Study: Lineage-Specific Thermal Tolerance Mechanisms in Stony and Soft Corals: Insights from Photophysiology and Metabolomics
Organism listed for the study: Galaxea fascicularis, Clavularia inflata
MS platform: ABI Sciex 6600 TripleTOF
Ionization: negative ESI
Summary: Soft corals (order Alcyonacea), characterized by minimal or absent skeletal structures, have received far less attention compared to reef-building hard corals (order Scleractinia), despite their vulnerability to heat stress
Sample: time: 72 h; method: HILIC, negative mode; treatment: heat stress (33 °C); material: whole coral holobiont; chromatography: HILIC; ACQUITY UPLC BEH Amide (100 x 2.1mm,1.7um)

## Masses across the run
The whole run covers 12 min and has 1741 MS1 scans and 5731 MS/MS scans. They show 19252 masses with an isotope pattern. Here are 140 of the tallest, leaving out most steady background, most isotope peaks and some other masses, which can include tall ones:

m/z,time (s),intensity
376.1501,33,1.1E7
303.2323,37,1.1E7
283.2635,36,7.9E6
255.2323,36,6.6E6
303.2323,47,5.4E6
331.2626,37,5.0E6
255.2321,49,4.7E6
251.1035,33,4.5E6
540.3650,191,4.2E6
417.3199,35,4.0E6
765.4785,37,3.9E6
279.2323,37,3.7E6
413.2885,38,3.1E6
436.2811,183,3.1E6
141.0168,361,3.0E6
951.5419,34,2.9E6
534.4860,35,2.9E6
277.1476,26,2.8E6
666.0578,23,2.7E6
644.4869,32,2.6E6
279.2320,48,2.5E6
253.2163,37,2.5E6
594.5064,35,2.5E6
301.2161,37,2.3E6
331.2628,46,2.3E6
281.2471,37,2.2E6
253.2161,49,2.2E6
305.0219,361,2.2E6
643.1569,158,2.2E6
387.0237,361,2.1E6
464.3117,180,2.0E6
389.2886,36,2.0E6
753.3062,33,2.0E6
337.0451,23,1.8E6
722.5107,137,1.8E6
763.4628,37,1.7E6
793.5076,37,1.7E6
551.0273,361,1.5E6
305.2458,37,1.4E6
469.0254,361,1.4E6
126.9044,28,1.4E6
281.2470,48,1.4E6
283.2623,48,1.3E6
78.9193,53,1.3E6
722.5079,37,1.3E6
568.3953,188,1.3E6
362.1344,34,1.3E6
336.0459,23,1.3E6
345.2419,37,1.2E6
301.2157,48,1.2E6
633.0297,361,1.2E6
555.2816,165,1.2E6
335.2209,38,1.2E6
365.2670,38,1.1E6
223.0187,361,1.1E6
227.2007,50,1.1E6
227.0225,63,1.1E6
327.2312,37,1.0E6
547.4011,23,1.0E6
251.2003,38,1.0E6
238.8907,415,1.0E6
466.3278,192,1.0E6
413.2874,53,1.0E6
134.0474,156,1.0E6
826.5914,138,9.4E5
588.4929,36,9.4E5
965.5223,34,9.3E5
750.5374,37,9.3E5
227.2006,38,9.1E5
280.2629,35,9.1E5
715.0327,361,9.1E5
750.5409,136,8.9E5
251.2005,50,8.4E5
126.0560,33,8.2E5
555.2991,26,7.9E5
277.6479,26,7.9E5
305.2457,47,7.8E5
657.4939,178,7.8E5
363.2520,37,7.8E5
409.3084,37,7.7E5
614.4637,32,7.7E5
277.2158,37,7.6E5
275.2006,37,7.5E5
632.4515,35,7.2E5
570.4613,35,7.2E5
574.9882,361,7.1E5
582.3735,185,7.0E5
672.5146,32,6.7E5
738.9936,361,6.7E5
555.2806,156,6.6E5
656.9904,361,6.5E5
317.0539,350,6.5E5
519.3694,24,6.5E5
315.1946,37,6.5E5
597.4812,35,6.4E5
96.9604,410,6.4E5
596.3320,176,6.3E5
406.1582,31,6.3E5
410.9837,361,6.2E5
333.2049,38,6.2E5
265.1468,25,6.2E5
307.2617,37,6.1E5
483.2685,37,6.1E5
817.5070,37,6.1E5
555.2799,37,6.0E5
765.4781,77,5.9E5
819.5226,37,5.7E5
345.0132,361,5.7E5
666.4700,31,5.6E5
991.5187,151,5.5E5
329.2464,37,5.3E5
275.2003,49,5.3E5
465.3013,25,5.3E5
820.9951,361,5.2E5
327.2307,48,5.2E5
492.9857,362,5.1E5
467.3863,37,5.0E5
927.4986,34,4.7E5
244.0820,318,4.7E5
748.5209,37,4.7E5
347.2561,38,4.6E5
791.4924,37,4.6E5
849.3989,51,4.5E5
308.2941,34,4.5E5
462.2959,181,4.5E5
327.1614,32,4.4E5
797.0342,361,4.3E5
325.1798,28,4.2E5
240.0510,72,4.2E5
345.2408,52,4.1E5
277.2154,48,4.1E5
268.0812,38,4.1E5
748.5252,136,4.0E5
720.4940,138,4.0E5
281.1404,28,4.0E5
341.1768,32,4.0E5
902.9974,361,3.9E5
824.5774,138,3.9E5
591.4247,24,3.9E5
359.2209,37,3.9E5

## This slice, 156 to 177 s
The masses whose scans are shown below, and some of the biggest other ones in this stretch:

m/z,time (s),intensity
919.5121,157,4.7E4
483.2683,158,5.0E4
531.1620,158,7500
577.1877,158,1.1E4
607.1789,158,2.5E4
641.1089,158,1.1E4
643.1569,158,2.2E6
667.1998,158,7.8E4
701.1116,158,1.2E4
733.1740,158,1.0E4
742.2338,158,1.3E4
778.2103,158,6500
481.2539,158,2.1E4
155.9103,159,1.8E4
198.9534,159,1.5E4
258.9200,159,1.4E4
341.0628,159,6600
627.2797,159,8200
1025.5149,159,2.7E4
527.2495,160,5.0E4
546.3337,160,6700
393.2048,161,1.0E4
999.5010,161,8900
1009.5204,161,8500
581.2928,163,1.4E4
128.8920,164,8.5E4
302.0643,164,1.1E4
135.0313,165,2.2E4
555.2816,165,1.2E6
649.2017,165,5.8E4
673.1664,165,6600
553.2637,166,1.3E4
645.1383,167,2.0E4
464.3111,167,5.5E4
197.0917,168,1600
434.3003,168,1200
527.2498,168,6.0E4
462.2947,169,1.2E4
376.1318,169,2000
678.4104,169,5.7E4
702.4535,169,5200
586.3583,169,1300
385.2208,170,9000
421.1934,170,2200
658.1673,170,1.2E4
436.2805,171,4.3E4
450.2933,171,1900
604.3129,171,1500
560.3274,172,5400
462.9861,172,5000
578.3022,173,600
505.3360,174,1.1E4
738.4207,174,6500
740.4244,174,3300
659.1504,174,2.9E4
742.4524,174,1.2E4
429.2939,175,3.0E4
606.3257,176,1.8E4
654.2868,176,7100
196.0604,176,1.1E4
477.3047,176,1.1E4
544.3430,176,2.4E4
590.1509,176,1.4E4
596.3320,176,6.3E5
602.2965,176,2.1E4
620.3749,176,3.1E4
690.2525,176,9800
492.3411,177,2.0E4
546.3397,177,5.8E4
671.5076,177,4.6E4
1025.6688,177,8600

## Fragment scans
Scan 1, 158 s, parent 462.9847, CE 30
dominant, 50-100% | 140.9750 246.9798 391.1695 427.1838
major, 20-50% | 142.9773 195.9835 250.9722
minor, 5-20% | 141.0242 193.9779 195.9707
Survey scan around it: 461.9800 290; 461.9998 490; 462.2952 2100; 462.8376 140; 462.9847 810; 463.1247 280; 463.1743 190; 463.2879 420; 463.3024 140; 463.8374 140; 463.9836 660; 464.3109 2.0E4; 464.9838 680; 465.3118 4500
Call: Likely inorganic or metal-containing ion. This scan alone may not settle the call. (p = 0.78) The spectrum may be mixed.

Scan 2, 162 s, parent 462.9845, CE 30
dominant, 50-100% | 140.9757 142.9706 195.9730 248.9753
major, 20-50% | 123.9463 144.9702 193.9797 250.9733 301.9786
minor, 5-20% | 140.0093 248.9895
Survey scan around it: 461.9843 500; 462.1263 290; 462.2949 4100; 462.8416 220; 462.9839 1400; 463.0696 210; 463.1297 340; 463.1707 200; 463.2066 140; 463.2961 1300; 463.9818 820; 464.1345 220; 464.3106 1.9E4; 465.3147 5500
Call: Likely inorganic or metal-containing ion. (p = 0.80) The spectrum may be mixed.

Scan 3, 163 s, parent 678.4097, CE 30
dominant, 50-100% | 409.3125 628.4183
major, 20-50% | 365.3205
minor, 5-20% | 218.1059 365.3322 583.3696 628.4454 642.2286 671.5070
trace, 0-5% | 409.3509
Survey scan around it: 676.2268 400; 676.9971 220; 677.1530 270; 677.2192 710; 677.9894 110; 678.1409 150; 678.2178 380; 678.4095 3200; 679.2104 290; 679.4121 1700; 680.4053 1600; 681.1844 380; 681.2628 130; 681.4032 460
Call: [M+Cl]- of C38H61NO7; a weak lead is CCC=CCC=CCC=CCC=CCC=CCC=CCC=CCCCCCC(=O)OCC(O)COC(OCC[N+](C)(C)C)C(=O)[O-] or something close to it. (p = 0.64).
Peaks:
- 365.3205 C27H41-

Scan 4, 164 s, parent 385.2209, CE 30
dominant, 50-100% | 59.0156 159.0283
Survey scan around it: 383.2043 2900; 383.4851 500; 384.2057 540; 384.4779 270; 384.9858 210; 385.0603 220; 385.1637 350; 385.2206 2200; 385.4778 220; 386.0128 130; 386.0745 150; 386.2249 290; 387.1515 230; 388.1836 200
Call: Tentative composition C20H33O7-. Another ion of the same compound would help confirm this. Much of the strong signal is not assigned to this ion.

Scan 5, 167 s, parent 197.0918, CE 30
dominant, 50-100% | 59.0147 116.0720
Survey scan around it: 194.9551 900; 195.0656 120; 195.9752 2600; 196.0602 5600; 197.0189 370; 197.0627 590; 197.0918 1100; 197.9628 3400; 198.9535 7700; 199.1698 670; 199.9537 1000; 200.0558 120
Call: Likely formula C9H14N2O3 ([M-H]-, ion C9H13N2O3-). (p = 0.75) Likely class: Carboxylic acids and derivatives. The spectrum may be mixed.
Peaks:
- 59.0147 C2H3O2-
- 116.0720 C5H10NO2- (C4H3NO lost)
Chance of each structure for C9H14N2O3 [M-H]-:
- 0.06 3-(prop-2-ynylcarbamoylamino)pentanoic acid, C#CCNC(=O)NC(CC)CC(=O)O
- 0.05 3-methyl-3-(prop-2-ynylcarbamoylamino)butanoic acid, C#CCNC(=O)NC(C)(C)CC(=O)O
- 0.89 none of these

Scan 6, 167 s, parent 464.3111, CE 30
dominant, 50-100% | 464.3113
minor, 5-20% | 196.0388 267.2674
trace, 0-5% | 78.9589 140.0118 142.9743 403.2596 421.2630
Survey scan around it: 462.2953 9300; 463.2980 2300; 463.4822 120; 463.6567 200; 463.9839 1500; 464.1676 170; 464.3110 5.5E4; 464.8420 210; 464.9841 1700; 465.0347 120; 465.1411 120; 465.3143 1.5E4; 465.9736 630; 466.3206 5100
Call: Ion formula C23H47NO6P-; adduct and structure open. (p = 1.00). Likely class: Glycerophospholipids.
Peaks:
- 78.9589 O3P-
- 140.0118 C2H7NO4P-
- 142.9743 CH4O6P-
- 267.2674 C18H35O-
- 403.2596 C21H40O5P- (C2H7NO lost)
- 464.3113 C23H47NO6P- (precursor)

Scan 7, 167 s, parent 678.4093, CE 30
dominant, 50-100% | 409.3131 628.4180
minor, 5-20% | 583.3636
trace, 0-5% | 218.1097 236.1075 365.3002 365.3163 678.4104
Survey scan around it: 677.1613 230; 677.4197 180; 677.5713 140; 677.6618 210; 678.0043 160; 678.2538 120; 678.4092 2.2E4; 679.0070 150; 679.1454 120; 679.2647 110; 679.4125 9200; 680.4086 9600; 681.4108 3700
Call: Tentative composition C38H62ClNO5P-. Another ion of the same compound would help confirm this.

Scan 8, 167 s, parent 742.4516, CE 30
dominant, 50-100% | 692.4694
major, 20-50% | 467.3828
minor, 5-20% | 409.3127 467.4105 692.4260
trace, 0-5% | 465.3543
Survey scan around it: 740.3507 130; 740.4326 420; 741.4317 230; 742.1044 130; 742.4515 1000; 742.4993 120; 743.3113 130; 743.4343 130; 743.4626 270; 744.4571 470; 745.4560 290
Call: Tentative composition C40H70ClNO7P-. This scan alone may not settle the call.

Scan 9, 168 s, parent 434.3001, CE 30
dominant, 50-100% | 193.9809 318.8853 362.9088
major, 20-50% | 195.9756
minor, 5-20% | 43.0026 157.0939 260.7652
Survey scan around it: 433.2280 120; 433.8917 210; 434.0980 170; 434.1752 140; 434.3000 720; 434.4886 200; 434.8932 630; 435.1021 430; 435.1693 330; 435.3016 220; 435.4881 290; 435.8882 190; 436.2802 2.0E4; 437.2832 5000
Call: Tentative composition C22H45NO5P-. Another ion of the same compound would help confirm this. Much of the strong signal is not assigned to this ion. The spectrum may be mixed.

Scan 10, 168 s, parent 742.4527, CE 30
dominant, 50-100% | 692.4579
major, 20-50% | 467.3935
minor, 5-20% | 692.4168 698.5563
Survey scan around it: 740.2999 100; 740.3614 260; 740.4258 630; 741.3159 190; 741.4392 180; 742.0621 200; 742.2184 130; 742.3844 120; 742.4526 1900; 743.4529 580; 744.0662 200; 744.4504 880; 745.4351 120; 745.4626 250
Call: Tentative composition C40H70ClNO7P-. This scan alone may not settle the call.

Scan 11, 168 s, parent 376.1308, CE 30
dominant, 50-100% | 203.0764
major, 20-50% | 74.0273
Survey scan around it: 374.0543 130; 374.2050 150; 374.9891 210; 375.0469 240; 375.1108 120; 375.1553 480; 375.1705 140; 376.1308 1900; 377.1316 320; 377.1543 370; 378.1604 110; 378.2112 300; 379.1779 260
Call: Tentative composition C21H18N3O4-. This scan alone may not settle the call. Much of the strong signal is not assigned to this ion.

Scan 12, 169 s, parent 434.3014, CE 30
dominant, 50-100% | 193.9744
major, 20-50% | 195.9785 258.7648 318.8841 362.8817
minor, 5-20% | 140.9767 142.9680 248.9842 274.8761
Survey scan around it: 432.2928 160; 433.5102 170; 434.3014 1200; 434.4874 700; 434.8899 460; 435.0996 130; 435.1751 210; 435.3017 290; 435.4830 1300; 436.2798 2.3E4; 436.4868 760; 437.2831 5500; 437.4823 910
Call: Tentative composition C22H45NO5P-. Another ion of the same compound would help confirm this. Much of the strong signal is not assigned to this ion.

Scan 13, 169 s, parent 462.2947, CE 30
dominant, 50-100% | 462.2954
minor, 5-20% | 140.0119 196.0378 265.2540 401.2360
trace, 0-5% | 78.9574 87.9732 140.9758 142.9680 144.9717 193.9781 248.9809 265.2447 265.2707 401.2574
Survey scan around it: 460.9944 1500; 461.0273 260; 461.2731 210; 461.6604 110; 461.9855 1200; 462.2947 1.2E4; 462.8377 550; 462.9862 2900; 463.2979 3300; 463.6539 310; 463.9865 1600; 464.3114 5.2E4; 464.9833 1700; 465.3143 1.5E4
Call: Likely formula C23H46NO6P ([M-H]-, ion C23H45NO6P-). (p = 0.93).
Peaks:
- 78.9574 O3P-
- 140.0119 C2H7NO4P-
- 196.0378 C5H11NO5P-
- 265.2540 C18H33O-
- 462.2954 C23H45NO6P- (precursor)

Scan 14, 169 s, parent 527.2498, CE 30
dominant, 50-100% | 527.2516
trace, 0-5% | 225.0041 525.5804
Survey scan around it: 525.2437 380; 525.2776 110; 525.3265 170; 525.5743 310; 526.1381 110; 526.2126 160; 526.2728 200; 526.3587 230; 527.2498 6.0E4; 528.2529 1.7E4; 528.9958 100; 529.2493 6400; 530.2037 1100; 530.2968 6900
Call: Probably SQMG 14:0, C23H44O11S, as [M-H]-. (p = 0.72).
Peaks:
- 225.0041 C9H5O7-
- 527.2516 C23H43O11S- (precursor)

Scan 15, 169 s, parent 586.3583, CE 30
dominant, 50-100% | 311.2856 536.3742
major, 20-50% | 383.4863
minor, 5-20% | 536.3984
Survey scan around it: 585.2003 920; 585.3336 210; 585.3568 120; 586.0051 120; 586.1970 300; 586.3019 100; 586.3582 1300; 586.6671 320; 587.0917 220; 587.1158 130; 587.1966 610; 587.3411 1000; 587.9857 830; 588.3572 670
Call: Tentative composition C28H58ClNO7P-. This scan alone may not settle the call.

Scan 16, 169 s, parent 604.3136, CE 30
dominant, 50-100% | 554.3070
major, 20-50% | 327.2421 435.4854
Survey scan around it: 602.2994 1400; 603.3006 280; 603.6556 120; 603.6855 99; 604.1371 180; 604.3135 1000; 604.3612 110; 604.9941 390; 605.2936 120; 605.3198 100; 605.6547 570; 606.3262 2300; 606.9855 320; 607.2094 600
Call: Tentatively the lipid LPE O-20:2 (C25H50NO6P, [M+CF3COO]-). Another ion of the same compound would help confirm this. (p = 0.51)

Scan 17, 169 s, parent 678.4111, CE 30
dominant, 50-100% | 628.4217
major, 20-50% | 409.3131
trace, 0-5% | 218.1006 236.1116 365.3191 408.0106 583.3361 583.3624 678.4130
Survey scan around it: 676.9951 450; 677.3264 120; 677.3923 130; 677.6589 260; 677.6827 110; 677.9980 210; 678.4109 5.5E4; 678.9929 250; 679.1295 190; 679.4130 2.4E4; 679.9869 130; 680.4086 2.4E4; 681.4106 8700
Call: [M+Cl]- of C38H61NO7; a weak lead is CCC=CCC=CCC=CCC=CCC=CCC=CCC=CCCCCCC(=O)OCC(O)COC(OCC[N+](C)(C)C)C(=O)[O-] or something close to it. (p = 0.66).
Peaks:
- 628.4217 C37H58NO7- (CH3Cl lost)
- 678.4130 C38H61ClNO7- (precursor)

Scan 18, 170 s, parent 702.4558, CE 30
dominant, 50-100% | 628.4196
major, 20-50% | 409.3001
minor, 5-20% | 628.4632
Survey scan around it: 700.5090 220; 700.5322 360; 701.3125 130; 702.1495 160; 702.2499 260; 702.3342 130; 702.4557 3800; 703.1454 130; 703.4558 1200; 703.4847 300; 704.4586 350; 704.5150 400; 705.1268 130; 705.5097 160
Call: Elutes with scan 3, and the two masses fit one molecule, C38H61NO7, as [M+Cl]- there and [M+CH3COO]- here. That would make the ion C40H64NO9-.
Peaks:
- 628.4196 C37H58NO7- (C3H6O2 lost)
- 628.4632 C38H62NO6- (C2H2O3 lost)
Chance of each structure for C38H61NO7 [M+CH3COO]-:
- 0.30 CCC=CCC=CCC=CCC=CCC=CCC=CCC=CCCCCCC(=O)OCC(O)COC(OCC[N+](C)(C)C)C(=O)[O-]
- 0.70 none of these

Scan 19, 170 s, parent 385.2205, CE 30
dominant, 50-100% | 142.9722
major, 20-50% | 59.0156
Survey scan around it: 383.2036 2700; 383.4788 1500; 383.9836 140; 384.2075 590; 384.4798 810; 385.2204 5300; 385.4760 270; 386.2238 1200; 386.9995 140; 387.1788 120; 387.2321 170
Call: Tentative composition C20H33O7-. Another ion of the same compound would help confirm this. Much of the strong signal is not assigned to this ion.

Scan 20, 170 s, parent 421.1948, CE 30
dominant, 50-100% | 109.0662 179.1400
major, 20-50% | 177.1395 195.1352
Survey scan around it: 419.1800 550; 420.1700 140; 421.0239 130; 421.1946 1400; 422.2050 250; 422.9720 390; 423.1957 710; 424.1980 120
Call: Tentative composition C21H29N2O7-. Another ion of the same compound would help confirm this. (p = 0.64).
Peaks:
- 109.0662 C7H9O-
- 177.1395 C11H17N2-
- 179.1400 C7H19N2O3-
- 195.1352 C7H19N2O4-

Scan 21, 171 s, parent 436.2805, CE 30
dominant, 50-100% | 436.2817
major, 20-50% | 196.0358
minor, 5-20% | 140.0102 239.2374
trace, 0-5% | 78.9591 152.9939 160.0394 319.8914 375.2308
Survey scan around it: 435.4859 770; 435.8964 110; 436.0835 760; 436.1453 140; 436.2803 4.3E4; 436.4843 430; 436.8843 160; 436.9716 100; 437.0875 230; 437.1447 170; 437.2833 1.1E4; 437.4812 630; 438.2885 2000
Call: Ion formula C21H43NO6P-; adduct and structure open. (p = 1.00). Likely class: Glycerophospholipids.
Peaks:
- 78.9591 O3P-
- 140.0102 C2H7NO4P-
- 196.0358 C5H11NO5P-
- 239.2374 C16H31O-
- 375.2308 C19H36O5P- (C2H7NO lost)
- 436.2817 C21H43NO6P- (precursor)

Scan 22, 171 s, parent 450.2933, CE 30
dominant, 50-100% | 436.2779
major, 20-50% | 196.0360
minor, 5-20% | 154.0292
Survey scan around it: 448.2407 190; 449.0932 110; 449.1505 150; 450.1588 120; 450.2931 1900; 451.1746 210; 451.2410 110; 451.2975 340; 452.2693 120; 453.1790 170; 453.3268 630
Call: Ion formula C22H45NO6P-; adduct and structure open. This scan alone may not settle the call.

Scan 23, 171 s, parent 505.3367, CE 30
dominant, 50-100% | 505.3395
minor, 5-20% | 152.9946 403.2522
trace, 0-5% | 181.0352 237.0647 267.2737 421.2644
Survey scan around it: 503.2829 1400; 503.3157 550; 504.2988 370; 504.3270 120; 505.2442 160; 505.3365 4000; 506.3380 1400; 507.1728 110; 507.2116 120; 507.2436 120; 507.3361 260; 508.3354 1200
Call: Formula candidates: C27H45N4O5- 0.11.

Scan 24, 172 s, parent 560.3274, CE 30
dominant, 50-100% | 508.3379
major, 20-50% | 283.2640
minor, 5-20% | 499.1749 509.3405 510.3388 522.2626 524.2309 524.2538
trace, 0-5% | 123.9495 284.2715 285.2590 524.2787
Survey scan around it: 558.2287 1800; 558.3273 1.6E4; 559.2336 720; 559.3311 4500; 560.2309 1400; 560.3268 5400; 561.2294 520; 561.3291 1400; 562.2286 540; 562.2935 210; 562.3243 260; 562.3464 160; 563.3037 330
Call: Tentatively the lipid LPC 18:0 (C26H54NO7P, [M+Cl]-). What was isolated is the M+2 isotope of that ion. (p = 0.62)

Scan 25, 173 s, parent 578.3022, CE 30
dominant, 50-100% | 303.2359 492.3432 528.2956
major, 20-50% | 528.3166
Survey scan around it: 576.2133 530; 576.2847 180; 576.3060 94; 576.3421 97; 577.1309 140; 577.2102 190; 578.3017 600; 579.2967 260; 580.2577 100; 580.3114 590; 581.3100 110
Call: Tentative composition C28H50ClNO7P-. This scan alone may not settle the call.

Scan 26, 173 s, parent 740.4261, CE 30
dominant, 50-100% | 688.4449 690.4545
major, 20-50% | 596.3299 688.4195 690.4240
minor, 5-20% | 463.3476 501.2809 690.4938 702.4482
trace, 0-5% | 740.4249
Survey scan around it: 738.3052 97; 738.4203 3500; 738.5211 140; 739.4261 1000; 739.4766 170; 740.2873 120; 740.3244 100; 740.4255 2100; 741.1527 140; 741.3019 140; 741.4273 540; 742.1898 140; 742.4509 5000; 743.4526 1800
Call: Tentative composition C40H66ClNO7P-. What was isolated is the M+2 isotope of that ion.

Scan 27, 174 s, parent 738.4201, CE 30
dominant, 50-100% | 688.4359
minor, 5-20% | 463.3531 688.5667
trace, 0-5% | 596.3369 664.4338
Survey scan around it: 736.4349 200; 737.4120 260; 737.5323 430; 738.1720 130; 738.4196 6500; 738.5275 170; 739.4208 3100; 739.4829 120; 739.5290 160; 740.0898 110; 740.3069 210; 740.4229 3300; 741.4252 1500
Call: Tentative composition C40H66ClNO7P-.

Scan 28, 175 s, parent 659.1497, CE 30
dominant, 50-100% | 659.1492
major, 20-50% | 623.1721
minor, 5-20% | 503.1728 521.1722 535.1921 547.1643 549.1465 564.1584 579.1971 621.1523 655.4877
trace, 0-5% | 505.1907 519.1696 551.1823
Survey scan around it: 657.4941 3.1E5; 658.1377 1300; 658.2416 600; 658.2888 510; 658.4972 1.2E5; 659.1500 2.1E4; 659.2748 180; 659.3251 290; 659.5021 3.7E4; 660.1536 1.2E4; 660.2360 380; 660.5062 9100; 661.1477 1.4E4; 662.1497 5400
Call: Neutral losses: HCl to 623.1721, SO3 to 579.1971. The spectrum may be mixed.

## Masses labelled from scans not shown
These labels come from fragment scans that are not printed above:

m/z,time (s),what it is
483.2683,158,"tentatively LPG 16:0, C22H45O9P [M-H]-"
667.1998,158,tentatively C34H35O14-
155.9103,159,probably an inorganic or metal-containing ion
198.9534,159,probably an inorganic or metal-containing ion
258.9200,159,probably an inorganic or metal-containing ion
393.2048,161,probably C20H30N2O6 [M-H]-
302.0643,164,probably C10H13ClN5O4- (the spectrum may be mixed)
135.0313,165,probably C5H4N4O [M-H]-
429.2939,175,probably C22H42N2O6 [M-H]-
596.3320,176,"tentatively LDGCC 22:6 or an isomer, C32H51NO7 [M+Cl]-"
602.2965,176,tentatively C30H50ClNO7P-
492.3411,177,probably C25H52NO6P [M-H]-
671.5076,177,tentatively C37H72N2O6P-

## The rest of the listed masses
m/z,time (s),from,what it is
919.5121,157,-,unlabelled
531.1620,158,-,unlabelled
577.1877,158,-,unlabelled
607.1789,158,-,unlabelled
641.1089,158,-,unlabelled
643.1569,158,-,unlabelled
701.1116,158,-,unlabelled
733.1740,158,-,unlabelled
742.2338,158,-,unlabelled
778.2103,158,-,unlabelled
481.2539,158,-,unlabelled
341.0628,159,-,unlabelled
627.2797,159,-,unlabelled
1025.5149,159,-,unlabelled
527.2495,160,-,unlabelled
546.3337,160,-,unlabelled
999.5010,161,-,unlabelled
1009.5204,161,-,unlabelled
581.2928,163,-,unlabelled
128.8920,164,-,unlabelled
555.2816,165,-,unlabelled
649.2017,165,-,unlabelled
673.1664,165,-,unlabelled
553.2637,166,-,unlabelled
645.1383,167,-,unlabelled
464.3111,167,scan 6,C23H47NO6P-
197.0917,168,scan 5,probably C9H14N2O3 [M-H]- (the spectrum may be mixed)
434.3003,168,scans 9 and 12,tentatively C22H45NO5P- (the spectrum may be mixed)
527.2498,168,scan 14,"likely SQMG 14:0, C23H44O11S [M-H]-"
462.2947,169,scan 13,probably C23H46NO6P [M-H]-
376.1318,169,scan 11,tentatively C21H18N3O4- (the spectrum may be mixed)
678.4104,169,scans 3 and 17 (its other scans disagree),"tentatively CCC=CCC=CCC=CCC=CCC=CCC=CCC=CCCCCCC(=O)OCC(O)COC(OCC[N+](C)(C)C)C(=O)[O-] or an isomer, C38H61NO7 [M+Cl]-"
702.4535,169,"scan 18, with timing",probably [M+CH3COO]- of the molecule that gives 678.4104 (C38H61NO7)
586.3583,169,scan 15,tentatively C28H58ClNO7P-
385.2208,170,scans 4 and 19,tentatively C20H33O7- (the spectrum may be mixed)
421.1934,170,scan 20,tentatively C21H29N2O7-
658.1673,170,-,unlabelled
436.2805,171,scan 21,C21H43NO6P-
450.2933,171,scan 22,probably C22H45NO6P-
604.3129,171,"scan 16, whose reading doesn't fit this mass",unlabelled
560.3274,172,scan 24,perhaps an isotope peak of C26H54ClNO7P-
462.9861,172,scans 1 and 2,probably an inorganic or metal-containing ion
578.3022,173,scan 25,tentatively C28H50ClNO7P-
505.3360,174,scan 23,unlabelled
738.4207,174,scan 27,tentatively C40H66ClNO7P-
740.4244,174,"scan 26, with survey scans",probably an isotope peak of 738.4207
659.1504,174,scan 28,unlabelled
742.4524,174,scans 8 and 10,tentatively C40H70ClNO7P-
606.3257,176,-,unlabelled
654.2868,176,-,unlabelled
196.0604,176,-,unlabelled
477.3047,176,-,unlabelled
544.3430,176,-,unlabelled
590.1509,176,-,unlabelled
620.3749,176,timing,probably [M+CH3COO]- of the molecule that gives 596.3320 (tentatively LDGCC 22:6 or an isomer)
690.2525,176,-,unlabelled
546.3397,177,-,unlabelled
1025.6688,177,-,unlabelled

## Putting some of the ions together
- At 169 s, 2 masses probably come from one molecule, tentatively CCC=CCC=CCC=CCC=CCC=CCC=CCC=CCCCCCC(=O)OCC(O)COC(OCC[N+](C)(C)C)C(=O)[O-] or an isomer (C38H61NO7): 678.4104 [M+Cl]- and 702.4535 [M+CH3COO]-.
- At 176 s, 2 masses probably come from one molecule, tentatively LDGCC 22:6 or an isomer (C32H51NO7): 596.3320 [M+Cl]- and 620.3749 [M+CH3COO]-.